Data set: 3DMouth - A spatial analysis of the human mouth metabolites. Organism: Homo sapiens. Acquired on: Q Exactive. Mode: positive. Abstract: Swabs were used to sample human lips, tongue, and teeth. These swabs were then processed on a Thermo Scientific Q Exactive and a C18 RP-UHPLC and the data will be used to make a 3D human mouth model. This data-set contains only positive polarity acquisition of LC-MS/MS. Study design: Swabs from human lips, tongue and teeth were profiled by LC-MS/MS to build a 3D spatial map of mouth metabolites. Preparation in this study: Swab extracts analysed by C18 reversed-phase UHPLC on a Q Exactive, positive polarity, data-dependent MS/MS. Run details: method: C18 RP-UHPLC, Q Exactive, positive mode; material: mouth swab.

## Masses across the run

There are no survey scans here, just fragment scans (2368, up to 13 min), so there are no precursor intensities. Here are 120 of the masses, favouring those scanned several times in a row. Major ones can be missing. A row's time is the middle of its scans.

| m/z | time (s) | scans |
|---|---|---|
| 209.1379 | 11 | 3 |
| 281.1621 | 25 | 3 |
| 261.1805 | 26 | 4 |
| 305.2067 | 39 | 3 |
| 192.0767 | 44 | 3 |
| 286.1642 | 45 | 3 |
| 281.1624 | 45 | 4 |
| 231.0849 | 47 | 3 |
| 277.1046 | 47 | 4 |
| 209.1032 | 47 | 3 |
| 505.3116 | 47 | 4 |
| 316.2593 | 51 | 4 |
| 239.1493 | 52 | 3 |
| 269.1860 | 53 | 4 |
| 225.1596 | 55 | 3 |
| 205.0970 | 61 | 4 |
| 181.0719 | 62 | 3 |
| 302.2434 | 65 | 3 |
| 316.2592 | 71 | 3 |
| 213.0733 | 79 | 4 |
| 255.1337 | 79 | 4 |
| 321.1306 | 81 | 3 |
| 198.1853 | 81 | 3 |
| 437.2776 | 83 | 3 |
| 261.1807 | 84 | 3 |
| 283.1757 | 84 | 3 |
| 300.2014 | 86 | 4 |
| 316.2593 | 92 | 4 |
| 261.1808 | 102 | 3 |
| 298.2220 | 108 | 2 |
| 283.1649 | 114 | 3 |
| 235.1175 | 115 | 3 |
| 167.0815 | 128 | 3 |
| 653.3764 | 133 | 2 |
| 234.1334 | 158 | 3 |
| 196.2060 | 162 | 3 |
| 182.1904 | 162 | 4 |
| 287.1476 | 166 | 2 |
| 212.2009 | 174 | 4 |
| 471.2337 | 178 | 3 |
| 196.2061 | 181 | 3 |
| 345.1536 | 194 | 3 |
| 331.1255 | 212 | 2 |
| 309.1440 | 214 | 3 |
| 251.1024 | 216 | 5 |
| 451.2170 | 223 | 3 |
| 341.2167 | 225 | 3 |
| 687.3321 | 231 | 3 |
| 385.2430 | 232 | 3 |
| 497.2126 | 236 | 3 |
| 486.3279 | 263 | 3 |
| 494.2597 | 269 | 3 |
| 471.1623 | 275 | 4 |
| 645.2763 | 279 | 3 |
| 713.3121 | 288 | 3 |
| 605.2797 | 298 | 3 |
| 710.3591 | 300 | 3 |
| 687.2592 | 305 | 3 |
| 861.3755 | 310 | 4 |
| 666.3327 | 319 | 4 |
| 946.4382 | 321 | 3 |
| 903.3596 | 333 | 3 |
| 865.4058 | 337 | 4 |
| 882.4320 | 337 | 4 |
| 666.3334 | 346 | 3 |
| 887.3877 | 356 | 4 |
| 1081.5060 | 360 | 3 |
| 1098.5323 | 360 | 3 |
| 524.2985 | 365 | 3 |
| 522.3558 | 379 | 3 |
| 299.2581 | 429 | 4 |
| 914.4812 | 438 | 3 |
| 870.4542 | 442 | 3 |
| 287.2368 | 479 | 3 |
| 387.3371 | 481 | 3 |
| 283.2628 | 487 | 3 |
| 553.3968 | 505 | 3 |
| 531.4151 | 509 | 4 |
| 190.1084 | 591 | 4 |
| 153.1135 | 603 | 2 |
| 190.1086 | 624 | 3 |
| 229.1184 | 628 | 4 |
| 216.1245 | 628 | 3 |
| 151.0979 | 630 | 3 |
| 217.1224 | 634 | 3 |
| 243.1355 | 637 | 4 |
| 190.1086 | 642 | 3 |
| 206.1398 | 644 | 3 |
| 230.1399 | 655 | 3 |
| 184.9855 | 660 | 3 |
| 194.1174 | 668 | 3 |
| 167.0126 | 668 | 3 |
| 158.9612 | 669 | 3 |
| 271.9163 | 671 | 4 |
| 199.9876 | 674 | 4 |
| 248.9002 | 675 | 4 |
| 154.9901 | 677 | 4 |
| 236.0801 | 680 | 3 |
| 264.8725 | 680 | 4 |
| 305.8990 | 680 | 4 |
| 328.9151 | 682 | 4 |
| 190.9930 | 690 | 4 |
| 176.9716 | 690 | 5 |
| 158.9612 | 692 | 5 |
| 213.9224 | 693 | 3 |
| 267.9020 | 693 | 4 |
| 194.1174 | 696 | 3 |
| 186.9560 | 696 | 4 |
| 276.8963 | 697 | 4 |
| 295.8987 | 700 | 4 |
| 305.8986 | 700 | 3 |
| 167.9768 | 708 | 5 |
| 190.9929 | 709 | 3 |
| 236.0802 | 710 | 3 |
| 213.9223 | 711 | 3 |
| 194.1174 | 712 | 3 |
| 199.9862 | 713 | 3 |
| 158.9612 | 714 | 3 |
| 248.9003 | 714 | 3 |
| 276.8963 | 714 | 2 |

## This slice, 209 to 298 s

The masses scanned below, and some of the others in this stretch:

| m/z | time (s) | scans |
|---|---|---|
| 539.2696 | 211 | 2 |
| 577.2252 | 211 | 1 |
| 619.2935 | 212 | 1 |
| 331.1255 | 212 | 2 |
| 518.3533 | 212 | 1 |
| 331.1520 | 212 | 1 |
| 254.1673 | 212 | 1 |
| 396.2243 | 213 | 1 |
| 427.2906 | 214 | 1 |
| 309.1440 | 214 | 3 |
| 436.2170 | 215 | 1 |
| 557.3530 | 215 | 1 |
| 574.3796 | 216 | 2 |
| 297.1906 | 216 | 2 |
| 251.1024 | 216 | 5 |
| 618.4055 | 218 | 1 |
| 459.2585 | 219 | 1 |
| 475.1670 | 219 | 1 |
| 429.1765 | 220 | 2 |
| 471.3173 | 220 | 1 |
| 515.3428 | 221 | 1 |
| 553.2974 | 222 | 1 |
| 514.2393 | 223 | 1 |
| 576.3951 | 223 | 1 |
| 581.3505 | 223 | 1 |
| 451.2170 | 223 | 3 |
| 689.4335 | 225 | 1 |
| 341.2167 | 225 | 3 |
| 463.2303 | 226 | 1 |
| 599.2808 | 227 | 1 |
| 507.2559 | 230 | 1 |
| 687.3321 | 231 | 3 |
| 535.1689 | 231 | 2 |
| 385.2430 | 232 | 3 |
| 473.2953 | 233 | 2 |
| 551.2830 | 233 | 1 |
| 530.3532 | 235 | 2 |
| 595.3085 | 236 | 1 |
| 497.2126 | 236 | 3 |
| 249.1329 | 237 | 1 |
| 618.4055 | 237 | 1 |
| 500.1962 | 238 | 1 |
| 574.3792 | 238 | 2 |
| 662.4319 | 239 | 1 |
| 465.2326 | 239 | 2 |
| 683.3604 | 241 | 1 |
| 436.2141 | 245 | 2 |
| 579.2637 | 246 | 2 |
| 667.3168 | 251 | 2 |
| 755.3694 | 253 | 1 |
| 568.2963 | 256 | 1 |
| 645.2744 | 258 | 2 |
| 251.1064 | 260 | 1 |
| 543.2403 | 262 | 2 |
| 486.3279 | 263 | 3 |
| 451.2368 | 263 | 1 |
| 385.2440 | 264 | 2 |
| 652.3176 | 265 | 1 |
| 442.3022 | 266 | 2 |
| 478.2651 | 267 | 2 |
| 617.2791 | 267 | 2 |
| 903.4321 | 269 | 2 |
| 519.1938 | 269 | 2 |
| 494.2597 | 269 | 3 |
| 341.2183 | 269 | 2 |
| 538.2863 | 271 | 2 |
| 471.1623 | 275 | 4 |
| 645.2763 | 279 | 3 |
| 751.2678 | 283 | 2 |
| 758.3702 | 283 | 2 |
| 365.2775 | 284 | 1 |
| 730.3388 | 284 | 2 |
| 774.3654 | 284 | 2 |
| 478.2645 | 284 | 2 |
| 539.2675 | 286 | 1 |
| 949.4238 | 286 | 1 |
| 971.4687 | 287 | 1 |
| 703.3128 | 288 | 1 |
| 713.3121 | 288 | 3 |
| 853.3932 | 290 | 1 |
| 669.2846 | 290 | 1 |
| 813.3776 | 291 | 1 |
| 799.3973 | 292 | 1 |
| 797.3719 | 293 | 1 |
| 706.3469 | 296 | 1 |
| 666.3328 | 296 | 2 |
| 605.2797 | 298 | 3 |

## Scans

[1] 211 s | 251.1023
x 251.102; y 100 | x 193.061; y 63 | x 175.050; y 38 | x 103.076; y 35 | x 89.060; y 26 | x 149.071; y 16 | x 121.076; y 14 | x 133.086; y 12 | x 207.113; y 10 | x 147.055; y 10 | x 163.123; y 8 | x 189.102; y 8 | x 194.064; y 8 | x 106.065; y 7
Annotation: The ion is C12H15N2O4+. This scan alone may not settle the call. Estimated probability 0.98.
Peaks:
  m/z 251.102 precursor
  m/z 207.113 C11H15N2O2+
  m/z 193.061 C9H9N2O3+
  m/z 189.102 C11H13N2O+
  m/z 175.050 C9H7N2O2+
  m/z 163.123 C10H15N2+
  m/z 149.071 C8H9N2O+
  m/z 147.055 C8H7N2O+
  m/z 121.076 C7H9N2+
  m/z 106.065 C7H8N+
  m/z 103.076 C5H11O2+
  m/z 89.060 C4H9O2+

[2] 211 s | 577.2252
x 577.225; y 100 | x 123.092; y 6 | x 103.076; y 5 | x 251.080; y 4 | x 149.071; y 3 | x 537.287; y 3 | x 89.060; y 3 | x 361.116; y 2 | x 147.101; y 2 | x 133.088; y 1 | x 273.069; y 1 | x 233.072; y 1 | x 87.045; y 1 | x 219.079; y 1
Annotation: By mass alone: 123.092 C7H11N2+, 89.060 C4H9O2+.

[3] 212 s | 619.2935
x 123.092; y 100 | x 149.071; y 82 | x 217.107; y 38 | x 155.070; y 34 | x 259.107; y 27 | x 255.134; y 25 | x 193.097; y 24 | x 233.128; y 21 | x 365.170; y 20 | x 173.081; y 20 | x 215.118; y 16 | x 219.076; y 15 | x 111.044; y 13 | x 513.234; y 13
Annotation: By mass alone: 123.092 C7H11N2+.

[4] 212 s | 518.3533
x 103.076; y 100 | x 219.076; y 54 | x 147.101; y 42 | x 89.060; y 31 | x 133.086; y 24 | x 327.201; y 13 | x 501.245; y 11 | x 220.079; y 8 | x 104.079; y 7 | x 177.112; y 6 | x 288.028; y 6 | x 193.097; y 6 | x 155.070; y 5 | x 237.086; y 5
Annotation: Likely formula C23H48O11 ([M+NH4]+, ion C23H52NO11+). Estimated probability 0.89. Class: Organooxygen compounds.
Chance of each structure for C23H48O11 [M+NH4]+:
  10% CCOCCOCCOCCOCCOCCOCCOCCOCCOCCOCCOC
  9% COCCOCCOCCOCCCOCCOCCOCCOCCOCCOCCOC (in silico)
  81% something else
Peaks:
  m/z 327.201 C14H31O8+
  m/z 177.112 C8H17O4+
  m/z 147.101 C7H15O3+
  m/z 133.086 C6H13O3+
  m/z 103.076 C5H11O2+
  m/z 89.060 C4H9O2+

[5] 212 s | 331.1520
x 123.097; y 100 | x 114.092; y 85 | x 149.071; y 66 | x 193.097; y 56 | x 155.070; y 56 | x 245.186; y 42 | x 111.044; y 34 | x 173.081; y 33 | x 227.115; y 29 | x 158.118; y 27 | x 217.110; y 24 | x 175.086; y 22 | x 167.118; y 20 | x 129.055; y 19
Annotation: No confident match or formula.

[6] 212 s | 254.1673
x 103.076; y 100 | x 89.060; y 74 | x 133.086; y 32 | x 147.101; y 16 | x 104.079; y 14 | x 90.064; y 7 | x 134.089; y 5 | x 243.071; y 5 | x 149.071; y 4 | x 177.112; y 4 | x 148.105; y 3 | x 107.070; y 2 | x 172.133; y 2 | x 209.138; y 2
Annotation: [M+H]+ of C11H24O6; best candidate, uncertain: 2,5,8,11,14-Pentaoxahexadecan-16-ol, COCCOCCOCCOCCOCCO. What was isolated is the M+1 isotope of that ion. Estimated probability 0.50.

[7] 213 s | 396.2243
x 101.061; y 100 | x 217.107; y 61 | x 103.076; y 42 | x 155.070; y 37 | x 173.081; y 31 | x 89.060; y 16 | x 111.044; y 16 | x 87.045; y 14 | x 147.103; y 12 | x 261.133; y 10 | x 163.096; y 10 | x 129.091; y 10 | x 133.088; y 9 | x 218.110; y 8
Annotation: By mass alone: 89.060 C4H9O2+, 87.045 C4H7O2+.

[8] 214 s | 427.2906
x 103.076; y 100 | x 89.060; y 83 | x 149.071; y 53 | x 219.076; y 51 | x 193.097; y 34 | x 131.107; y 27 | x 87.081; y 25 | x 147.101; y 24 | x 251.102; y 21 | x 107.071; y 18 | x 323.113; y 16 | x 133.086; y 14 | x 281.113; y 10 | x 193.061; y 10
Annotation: Tentative composition C20H43O9+. Estimated probability 0.54.
Peaks:
  m/z 147.101 C7H15O3+
  m/z 133.086 C6H13O3+
  m/z 131.107 C7H15O2+
  m/z 107.071 C4H11O3+
  m/z 103.076 C5H11O2+
  m/z 89.060 C4H9O2+
  m/z 87.081 C5H11O+

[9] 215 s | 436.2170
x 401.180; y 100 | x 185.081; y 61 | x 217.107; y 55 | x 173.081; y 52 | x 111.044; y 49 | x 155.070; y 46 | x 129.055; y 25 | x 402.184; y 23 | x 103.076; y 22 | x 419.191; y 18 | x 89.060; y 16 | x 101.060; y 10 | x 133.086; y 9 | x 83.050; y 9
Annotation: Likely formula C19H30O10 ([M+NH4]+, ion C19H34NO10+). Estimated probability 0.87.
Peaks:
  m/z 419.191 C19H31O10+
  m/z 401.180 C19H29O9+
  m/z 217.107 C10H17O5+
  m/z 185.081 C9H13O4+
  m/z 173.081 C8H13O4+
  m/z 133.086 C6H13O3+
  m/z 129.055 C6H9O3+
  m/z 111.044 C6H7O2+
  m/z 103.076 C5H11O2+
  m/z 101.060 C5H9O2+
  m/z 89.060 C4H9O2+

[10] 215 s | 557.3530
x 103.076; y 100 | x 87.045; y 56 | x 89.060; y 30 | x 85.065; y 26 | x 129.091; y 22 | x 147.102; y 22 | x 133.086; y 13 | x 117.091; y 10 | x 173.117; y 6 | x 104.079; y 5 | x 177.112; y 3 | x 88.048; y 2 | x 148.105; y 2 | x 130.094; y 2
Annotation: [M+H]+ of C26H52O12; best candidate, uncertain: C=CCOCCOCCOCCOCCOCCOCCOCCOCCOCCOCCOCCOC. Estimated probability 0.61. Class: Organooxygen compounds.
Chance of each structure for C26H52O12 [M+H]+:
  61% C=CCOCCOCCOCCOCCOCCOCCOCCOCCOCCOCCOCCOC
  6% COCCOCCOCCOCCOCCOCCOCCOCCOCCOCCOC1CCCCO1
  3% C=COCCCOCCOCCOCCOCCOCCOCCOCCOCCOCCOCCOC
  30% something else
Peaks:
  m/z 173.117 C9H17O3+
  m/z 147.102 C7H15O3+
  m/z 133.086 C6H13O3+
  m/z 129.091 C7H13O2+
  m/z 117.091 C6H13O2+
  m/z 103.076 C5H11O2+
  m/z 89.060 C4H9O2+
  m/z 87.045 C4H7O2+
  m/z 85.065 C5H9O+

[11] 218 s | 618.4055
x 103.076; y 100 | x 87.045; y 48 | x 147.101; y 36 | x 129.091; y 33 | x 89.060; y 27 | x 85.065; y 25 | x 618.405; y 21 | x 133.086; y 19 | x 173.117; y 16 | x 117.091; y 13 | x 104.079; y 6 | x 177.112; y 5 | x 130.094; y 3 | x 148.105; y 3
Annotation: [M+NH4]+ of C28H56O13; best candidate, uncertain: C=CCOCCOCCOCCOCCOCCOCCOCCOCCOCCOCCOCCOCCOC. Estimated probability 0.58. Class: Organooxygen compounds.
Chance of each structure for C28H56O13 [M+NH4]+:
  58% C=CCOCCOCCOCCOCCOCCOCCOCCOCCOCCOCCOCCOCCOC
  5% COCCOCCOCCOCCOCCOCCOCCOCCOCCOCCOCCOC1CCCCO1
  3% C=COCCCOCCOCCOCCOCCOCCOCCOCCOCCOCCOCCOCCOC
  34% something else
Peaks:
  m/z 618.405 precursor
  m/z 177.112 C8H17O4+
  m/z 173.117 C9H17O3+
  m/z 147.101 C7H15O3+
  m/z 133.086 C6H13O3+
  m/z 129.091 C7H13O2+
  m/z 117.091 C6H13O2+
  m/z 103.076 C5H11O2+
  m/z 89.060 C4H9O2+
  m/z 87.045 C4H7O2+
  m/z 85.065 C5H9O+

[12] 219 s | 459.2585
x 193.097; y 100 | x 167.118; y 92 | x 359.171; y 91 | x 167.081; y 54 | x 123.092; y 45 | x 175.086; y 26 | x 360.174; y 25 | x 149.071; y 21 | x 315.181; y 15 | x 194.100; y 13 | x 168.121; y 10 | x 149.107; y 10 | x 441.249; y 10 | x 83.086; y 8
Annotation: Mass differences fit H2O to 441.249. By mass alone: 149.107 C9H13N2+, 123.092 C7H11N2+, 83.086 C6H11+. Formula candidates: C24H35N4O5+ 0.10.

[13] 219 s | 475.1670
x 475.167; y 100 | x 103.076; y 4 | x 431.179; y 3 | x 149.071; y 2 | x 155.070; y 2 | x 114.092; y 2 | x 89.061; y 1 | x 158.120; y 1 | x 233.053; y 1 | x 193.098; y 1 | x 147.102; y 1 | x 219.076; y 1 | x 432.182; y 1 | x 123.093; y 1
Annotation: Mass differences fit CO2 to 431.179. Formula candidates: C18H27N4O11+ 0.08.

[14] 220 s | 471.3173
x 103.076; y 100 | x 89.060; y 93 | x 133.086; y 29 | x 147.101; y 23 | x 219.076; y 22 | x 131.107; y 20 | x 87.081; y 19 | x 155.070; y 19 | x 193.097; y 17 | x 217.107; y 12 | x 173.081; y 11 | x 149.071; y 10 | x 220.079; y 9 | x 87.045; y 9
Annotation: Tentative composition C22H47O10+. This ion alone may not settle the call. Estimated probability 0.69.
Peaks:
  m/z 217.107 C10H17O5+
  m/z 173.081 C8H13O4+
  m/z 147.101 C7H15O3+
  m/z 133.086 C6H13O3+
  m/z 131.107 C7H15O2+
  m/z 103.076 C5H11O2+
  m/z 89.060 C4H9O2+
  m/z 87.081 C5H11O+
  m/z 87.045 C4H7O2+

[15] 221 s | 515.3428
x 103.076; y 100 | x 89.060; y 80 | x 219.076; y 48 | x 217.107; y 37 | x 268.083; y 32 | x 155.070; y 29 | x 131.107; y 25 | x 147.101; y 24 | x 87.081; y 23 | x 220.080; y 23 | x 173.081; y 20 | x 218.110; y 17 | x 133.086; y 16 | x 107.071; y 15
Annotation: Tentative composition C24H51O11+. Estimated probability 0.54.
Chance of each structure for C24H50O11 [M+H]+:
  41% COCCOCCOCCOCCOCCOCCOCCOCCOCCOCCOC(C)C
  59% something else
Peaks:
  m/z 217.107 C10H17O5+
  m/z 173.081 C8H13O4+
  m/z 147.101 C7H15O3+
  m/z 133.086 C6H13O3+
  m/z 131.107 C7H15O2+
  m/z 107.071 C4H11O3+
  m/z 103.076 C5H11O2+
  m/z 89.060 C4H9O2+
  m/z 87.081 C5H11O+

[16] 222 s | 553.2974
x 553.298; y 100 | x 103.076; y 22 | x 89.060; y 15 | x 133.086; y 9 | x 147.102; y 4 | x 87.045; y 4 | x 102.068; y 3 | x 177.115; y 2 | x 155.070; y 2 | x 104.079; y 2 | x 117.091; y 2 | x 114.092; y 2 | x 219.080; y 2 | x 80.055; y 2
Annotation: Likely formula C24H50O11 ([M+K]+, ion C24H50KO11+). Estimated probability 0.88. Class: Organooxygen compounds. This ion alone may not settle the call.
Peaks:
  m/z 553.298 precursor
  m/z 147.102 C7H15O3+
  m/z 133.086 C6H13O3+
  m/z 117.091 C6H13O2+
  m/z 103.076 C5H11O2+
  m/z 89.060 C4H9O2+
  m/z 87.045 C4H7O2+

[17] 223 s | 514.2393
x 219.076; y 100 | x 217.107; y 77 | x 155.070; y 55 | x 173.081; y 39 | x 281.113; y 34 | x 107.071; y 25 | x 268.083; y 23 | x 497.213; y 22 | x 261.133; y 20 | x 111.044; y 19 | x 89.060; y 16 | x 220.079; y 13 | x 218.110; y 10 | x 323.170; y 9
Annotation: Tentative composition C23H36N3O10+. Estimated probability 0.53.
Peaks:
  m/z 497.213 C23H33N2O10+
  m/z 281.113 C13H17N2O5+
  m/z 268.083 C12H14NO6+
  m/z 261.133 C12H21O6+
  m/z 219.076 C11H11N2O3+
  m/z 217.107 C10H17O5+
  m/z 173.081 C8H13O4+
  m/z 111.044 C6H7O2+
  m/z 107.071 C4H11O3+
  m/z 89.060 C4H9O2+

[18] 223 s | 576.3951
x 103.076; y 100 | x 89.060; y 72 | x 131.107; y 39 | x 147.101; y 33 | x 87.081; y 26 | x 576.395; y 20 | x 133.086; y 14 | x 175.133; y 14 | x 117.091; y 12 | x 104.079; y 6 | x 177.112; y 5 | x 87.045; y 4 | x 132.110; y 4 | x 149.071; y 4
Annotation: Likely formula C26H54O12 ([M+NH4]+, ion C26H58NO12+). Estimated probability 0.72. Class: Organooxygen compounds.
Chance of each structure for C26H54O12 [M+NH4]+:
  28% COCCOCCOCCOCCOCCOCCOCCOCCOCCOCCOCCOC(C)C
  10% CCCOCCOCCOCCOCCOCCOCCOCCOCCOCCOCCOCCOC
  3% CCOCCOCCOCCOCCOCCOCCOCCOCCOCCOCCOCCOCC
  59% something else
Peaks:
  m/z 576.395 precursor
  m/z 177.112 C8H17O4+
  m/z 175.133 C9H19O3+
  m/z 147.101 C7H15O3+
  m/z 133.086 C6H13O3+
  m/z 131.107 C7H15O2+
  m/z 117.091 C6H13O2+
  m/z 103.076 C5H11O2+
  m/z 89.060 C4H9O2+
  m/z 87.081 C5H11O+
  m/z 87.045 C4H7O2+

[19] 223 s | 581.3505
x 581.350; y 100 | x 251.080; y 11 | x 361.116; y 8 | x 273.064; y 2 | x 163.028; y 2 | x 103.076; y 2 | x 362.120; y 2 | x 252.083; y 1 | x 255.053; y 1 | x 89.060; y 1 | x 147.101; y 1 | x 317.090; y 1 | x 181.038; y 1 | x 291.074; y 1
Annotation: Elutes with scan 18, and the two masses fit one molecule, C26H54O12, as [M+NH4]+ there and [M+Na]+ here. The ion is then C26H54NaO12+.

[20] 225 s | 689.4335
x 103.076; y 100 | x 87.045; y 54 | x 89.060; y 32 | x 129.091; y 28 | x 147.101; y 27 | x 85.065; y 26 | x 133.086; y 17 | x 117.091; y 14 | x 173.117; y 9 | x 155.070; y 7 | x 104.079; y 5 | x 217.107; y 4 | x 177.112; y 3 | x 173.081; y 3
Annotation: Tentative composition C32H65O15+. Estimated probability 0.86.
Peaks:
  m/z 217.107 C10H17O5+
  m/z 173.117 C9H17O3+
  m/z 147.101 C7H15O3+
  m/z 133.086 C6H13O3+
  m/z 129.091 C7H13O2+
  m/z 117.091 C6H13O2+
  m/z 103.076 C5H11O2+
  m/z 89.060 C4H9O2+
  m/z 87.045 C4H7O2+
  m/z 85.065 C5H9O+

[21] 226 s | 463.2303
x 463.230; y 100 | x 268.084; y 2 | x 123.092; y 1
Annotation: Tentative composition C20H40KO9+. This ion alone may not settle the call.

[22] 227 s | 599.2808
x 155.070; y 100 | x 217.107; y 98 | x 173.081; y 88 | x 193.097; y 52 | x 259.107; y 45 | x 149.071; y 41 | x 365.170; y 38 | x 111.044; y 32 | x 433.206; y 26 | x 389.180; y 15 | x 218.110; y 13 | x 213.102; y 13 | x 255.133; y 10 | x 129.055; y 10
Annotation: Formula candidates: C28H43N2O12+ 0.75. Assuming C28H43N2O12+: assigned ions: 389.180 C18H29O9+, 365.170 C18H25N2O6+, 259.107 C14H15N2O3+, 255.133 C12H19N2O4+, 217.107 C10H17O5+, 213.102 C13H13N2O+, 193.097 C10H13N2O2+, 173.081 C8H13O4+, 149.071 C8H9N2O+, 129.055 C6H9O3+, 111.044 C6H7O2+.

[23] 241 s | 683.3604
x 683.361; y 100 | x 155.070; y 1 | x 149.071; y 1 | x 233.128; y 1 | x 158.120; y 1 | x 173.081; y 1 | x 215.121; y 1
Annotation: Likely formula C30H60O14 ([M+K]+, ion C30H60KO14+). This ion alone may not settle the call. Estimated probability 0.90.
Peaks:
  m/z 683.361 precursor
  m/z 215.121 C13H20K+
  m/z 173.081 C8H13O4+

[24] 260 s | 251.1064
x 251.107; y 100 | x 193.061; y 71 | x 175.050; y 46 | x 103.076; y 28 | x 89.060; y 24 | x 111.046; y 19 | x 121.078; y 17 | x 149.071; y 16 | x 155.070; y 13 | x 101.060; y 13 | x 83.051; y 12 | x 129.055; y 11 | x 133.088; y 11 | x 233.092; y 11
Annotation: By mass alone: 101.060 C5H9O2+, 89.060 C4H9O2+.

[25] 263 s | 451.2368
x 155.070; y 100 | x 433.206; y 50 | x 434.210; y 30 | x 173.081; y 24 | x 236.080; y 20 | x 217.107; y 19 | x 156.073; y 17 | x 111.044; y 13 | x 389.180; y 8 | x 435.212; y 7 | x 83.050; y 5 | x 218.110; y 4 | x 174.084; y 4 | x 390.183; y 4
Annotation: Mass differences fit NH3 to 434.210. Formula candidates: C22H35N4O4S+ 0.52. Assuming C22H35N4O4S+: assigned product ions: 434.210 C22H32N3O4S+, 173.081 C8H13O4+, 111.044 C6H7O2+, 83.050 C5H7O+.

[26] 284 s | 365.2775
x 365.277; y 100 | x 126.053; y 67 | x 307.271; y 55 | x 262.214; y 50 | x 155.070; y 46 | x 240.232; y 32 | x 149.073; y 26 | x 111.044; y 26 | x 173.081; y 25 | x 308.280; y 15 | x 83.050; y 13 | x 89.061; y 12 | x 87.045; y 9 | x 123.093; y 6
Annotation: Likely Lauramidopropyl betaine, CCCCCCCCCCCC(=O)NCCC[N+](C)(C)CC(=O)[O-] or a close isomer (C19H38N2O3, [M+Na]+). Estimated probability 0.88. Class: Carboxylic acids and derivatives. This ion alone may not settle the call.
Peaks:
  m/z 365.277 precursor
  m/z 307.271 C17H36N2NaO+
  m/z 262.214 C15H29NNaO+
  m/z 240.232 C15H30NO+
  m/z 126.053 C4H9NNaO2+
  m/z 111.044 C6H7O2+
  m/z 87.045 C4H7O2+

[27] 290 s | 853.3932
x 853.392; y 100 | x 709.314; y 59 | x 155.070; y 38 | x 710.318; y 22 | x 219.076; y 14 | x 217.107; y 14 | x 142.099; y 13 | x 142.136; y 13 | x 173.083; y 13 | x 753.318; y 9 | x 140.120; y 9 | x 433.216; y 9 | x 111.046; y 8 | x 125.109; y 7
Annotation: Unknown.

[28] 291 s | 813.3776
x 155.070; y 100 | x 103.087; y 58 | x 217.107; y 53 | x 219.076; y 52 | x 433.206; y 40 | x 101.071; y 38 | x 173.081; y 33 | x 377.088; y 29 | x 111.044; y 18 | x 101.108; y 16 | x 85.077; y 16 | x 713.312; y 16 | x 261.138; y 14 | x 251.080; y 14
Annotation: By mass alone: 103.087 C4H11N2O+, 101.108 C5H13N2+, 101.071 C4H9N2O+, 85.077 C4H9N2+.

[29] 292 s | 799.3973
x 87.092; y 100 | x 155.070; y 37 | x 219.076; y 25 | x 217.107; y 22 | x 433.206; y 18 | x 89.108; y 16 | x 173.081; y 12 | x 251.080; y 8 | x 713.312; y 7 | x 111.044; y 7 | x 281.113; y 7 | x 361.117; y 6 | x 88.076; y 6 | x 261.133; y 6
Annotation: By mass alone: 89.108 C4H13N2+, 88.076 C4H10NO+, 87.092 C4H11N2+.

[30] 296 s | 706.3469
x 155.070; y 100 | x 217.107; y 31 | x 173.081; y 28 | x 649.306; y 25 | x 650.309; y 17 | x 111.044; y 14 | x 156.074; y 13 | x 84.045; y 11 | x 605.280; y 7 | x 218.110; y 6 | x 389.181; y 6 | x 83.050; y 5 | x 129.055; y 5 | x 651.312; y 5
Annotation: By mass alone: 84.045 C4H6NO+, 83.050 C5H7O+.

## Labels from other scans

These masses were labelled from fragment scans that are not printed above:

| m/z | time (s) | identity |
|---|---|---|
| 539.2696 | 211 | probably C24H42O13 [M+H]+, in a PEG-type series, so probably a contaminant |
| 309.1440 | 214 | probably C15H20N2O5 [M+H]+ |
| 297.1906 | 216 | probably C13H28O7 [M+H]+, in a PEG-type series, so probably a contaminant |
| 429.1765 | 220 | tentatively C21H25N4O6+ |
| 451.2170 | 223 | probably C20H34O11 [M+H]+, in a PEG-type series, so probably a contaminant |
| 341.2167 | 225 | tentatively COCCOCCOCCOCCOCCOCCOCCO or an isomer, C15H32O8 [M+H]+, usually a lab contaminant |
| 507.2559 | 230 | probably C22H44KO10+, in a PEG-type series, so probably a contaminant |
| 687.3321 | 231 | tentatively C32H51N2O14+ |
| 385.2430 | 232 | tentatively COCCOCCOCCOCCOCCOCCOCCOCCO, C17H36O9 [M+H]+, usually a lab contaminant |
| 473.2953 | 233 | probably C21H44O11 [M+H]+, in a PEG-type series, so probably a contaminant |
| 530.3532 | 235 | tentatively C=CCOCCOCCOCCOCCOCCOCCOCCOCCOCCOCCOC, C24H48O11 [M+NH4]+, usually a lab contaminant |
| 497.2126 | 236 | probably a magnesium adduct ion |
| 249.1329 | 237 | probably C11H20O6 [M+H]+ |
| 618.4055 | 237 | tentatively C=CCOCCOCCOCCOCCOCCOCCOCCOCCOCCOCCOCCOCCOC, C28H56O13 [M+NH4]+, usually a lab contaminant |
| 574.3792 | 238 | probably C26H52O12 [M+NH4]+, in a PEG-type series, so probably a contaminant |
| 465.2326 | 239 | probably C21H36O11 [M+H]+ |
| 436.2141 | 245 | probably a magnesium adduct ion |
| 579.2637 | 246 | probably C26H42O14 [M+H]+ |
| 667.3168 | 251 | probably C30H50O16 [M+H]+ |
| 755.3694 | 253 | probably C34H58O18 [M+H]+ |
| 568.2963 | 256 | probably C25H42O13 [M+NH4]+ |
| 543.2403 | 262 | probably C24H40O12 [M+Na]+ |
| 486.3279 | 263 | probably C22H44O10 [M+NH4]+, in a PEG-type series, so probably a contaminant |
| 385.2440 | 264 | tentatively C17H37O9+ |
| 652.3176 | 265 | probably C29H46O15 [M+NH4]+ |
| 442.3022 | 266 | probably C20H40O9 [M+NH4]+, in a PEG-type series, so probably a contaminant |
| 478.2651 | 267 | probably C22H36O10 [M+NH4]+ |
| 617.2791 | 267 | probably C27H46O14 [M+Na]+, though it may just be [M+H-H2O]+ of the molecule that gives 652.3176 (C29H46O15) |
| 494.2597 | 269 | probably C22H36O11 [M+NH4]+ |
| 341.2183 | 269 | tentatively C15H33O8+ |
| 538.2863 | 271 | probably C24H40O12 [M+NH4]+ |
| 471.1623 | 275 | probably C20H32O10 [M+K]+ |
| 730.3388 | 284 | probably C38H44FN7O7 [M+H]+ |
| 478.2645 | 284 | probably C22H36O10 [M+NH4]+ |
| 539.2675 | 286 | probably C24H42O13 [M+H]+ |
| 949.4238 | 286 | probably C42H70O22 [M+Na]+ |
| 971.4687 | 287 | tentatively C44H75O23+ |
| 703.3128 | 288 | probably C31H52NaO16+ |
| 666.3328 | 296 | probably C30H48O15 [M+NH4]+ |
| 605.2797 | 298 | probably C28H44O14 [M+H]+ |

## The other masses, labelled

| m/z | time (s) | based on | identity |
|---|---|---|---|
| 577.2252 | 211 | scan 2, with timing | probably [M+K]+ of the molecule that gives 539.2696 (C24H42O13), in a PEG-type series, so probably a contaminant |
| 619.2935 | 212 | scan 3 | unassigned |
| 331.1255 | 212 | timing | probably [M+Na]+ of the molecule that gives 309.1440 (C15H20N2O5) |
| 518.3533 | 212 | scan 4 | probably C23H48O11 [M+NH4]+ |
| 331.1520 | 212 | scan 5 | unassigned |
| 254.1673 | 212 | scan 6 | perhaps an isotope peak of C11H25O6+ |
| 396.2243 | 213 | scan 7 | unassigned |
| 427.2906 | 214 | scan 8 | tentatively C20H43O9+, in a PEG-type series, so probably a contaminant |
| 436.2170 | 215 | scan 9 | probably C19H30O10 [M+NH4]+ |
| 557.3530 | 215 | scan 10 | tentatively C=CCOCCOCCOCCOCCOCCOCCOCCOCCOCCOCCOCCOC, C26H52O12 [M+H]+, usually a lab contaminant |
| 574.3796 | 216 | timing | probably [M+NH4]+ of the molecule that gives 557.3530 (tentatively C=CCOCCOCCOCCOCCOCCOCCOCCOCCOCCOCCOCCOC), usually a lab contaminant |
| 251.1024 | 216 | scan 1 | probably C12H15N2O4+ |
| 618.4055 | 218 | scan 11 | tentatively C=CCOCCOCCOCCOCCOCCOCCOCCOCCOCCOCCOCCOCCOC, C28H56O13 [M+NH4]+, usually a lab contaminant |
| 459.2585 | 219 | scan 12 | unassigned |
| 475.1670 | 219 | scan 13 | unassigned |
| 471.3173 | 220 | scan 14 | tentatively C22H47O10+, in a PEG-type series, so probably a contaminant |
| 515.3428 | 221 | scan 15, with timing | probably [M+H]+ of the molecule that gives 553.2974 (C24H50O11) |
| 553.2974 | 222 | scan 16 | probably C24H50O11 [M+K]+ |
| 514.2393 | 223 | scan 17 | tentatively C23H36N3O10+ |
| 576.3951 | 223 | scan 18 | probably C26H54O12 [M+NH4]+, in a PEG-type series, so probably a contaminant |
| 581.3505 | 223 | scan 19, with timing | probably [M+Na]+ of the molecule that gives 576.3951 (C26H54O12), in a PEG-type series, so probably a contaminant |
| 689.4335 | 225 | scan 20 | tentatively C32H65O15+, in a PEG-type series, so probably a contaminant |
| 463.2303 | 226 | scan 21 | tentatively C20H40KO9+, in a PEG-type series, so probably a contaminant |
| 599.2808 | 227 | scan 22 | unassigned |
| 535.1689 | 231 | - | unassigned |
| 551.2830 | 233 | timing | probably [M+K]+ of the molecule that gives 530.3532 (tentatively C=CCOCCOCCOCCOCCOCCOCCOCCOCCOCCOCCOC), usually a lab contaminant |
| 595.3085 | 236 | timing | probably [M+K]+ of the molecule that gives 574.3792 (C26H52O12), in a PEG-type series, so probably a contaminant |
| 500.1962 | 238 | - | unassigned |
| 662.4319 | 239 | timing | probably [M+NH4]+ of the molecule that gives 683.3604 (C30H60O14), in a PEG-type series, so probably a contaminant |
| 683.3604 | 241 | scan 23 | probably C30H60O14 [M+K]+, in a PEG-type series, so probably a contaminant |
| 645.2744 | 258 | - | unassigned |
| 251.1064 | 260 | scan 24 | unassigned |
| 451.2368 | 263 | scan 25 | unassigned |
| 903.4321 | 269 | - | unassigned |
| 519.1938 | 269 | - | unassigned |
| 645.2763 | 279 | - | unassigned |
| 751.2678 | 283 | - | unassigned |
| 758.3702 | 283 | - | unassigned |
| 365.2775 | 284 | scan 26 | likely Lauramidopropyl betaine or an isomer, C19H38N2O3 [M+Na]+, usually a lab contaminant |
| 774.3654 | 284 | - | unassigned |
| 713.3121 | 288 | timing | probably [M+H-NH3]+ of the molecule that gives 730.3388 (C38H44FN7O7) |
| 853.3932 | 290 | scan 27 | unassigned |
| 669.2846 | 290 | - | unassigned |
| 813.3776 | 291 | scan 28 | unassigned |
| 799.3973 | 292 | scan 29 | unassigned |
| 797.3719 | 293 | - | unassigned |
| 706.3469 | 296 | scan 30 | unassigned |

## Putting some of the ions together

- At 211 s, 2 masses probably come from one molecule, C24H42O13, in a PEG-type series, so probably a contaminant: 539.2696 [M+H]+ and 577.2252 [M+K]+.
- At 214 s, 2 masses probably come from one molecule, C15H20N2O5: 309.1440 [M+H]+ and 331.1255 [M+Na]+.
- At 215 s, 2 masses probably come from one molecule, tentatively C=CCOCCOCCOCCOCCOCCOCCOCCOCCOCCOCCOCCOC (C26H52O12), usually a lab contaminant: 557.3530 [M+H]+ and 574.3796 [M+NH4]+.
- At 222 s, 2 masses probably come from one molecule, C24H50O11: 553.2974 [M+K]+ and 515.3428 [M+H]+.
- At 223 s, 2 masses probably come from one molecule, C26H54O12, in a PEG-type series, so probably a contaminant: 576.3951 [M+NH4]+ and 581.3505 [M+Na]+.
- At 235 s, 2 masses probably come from one molecule, tentatively C=CCOCCOCCOCCOCCOCCOCCOCCOCCOCCOCCOC (C24H48O11), usually a lab contaminant: 530.3532 [M+NH4]+ and 551.2830 [M+K]+.
- At 238 s, 2 masses probably come from one molecule, C26H52O12, in a PEG-type series, so probably a contaminant: 574.3792 [M+NH4]+ and 595.3085 [M+K]+.
- At 241 s, 2 masses probably come from one molecule, C30H60O14, in a PEG-type series, so probably a contaminant: 683.3604 [M+K]+ and 662.4319 [M+NH4]+.
- At 284 s, 2 masses probably come from one molecule, C38H44FN7O7: 730.3388 [M+H]+ and 713.3121 [M+H-NH3]+.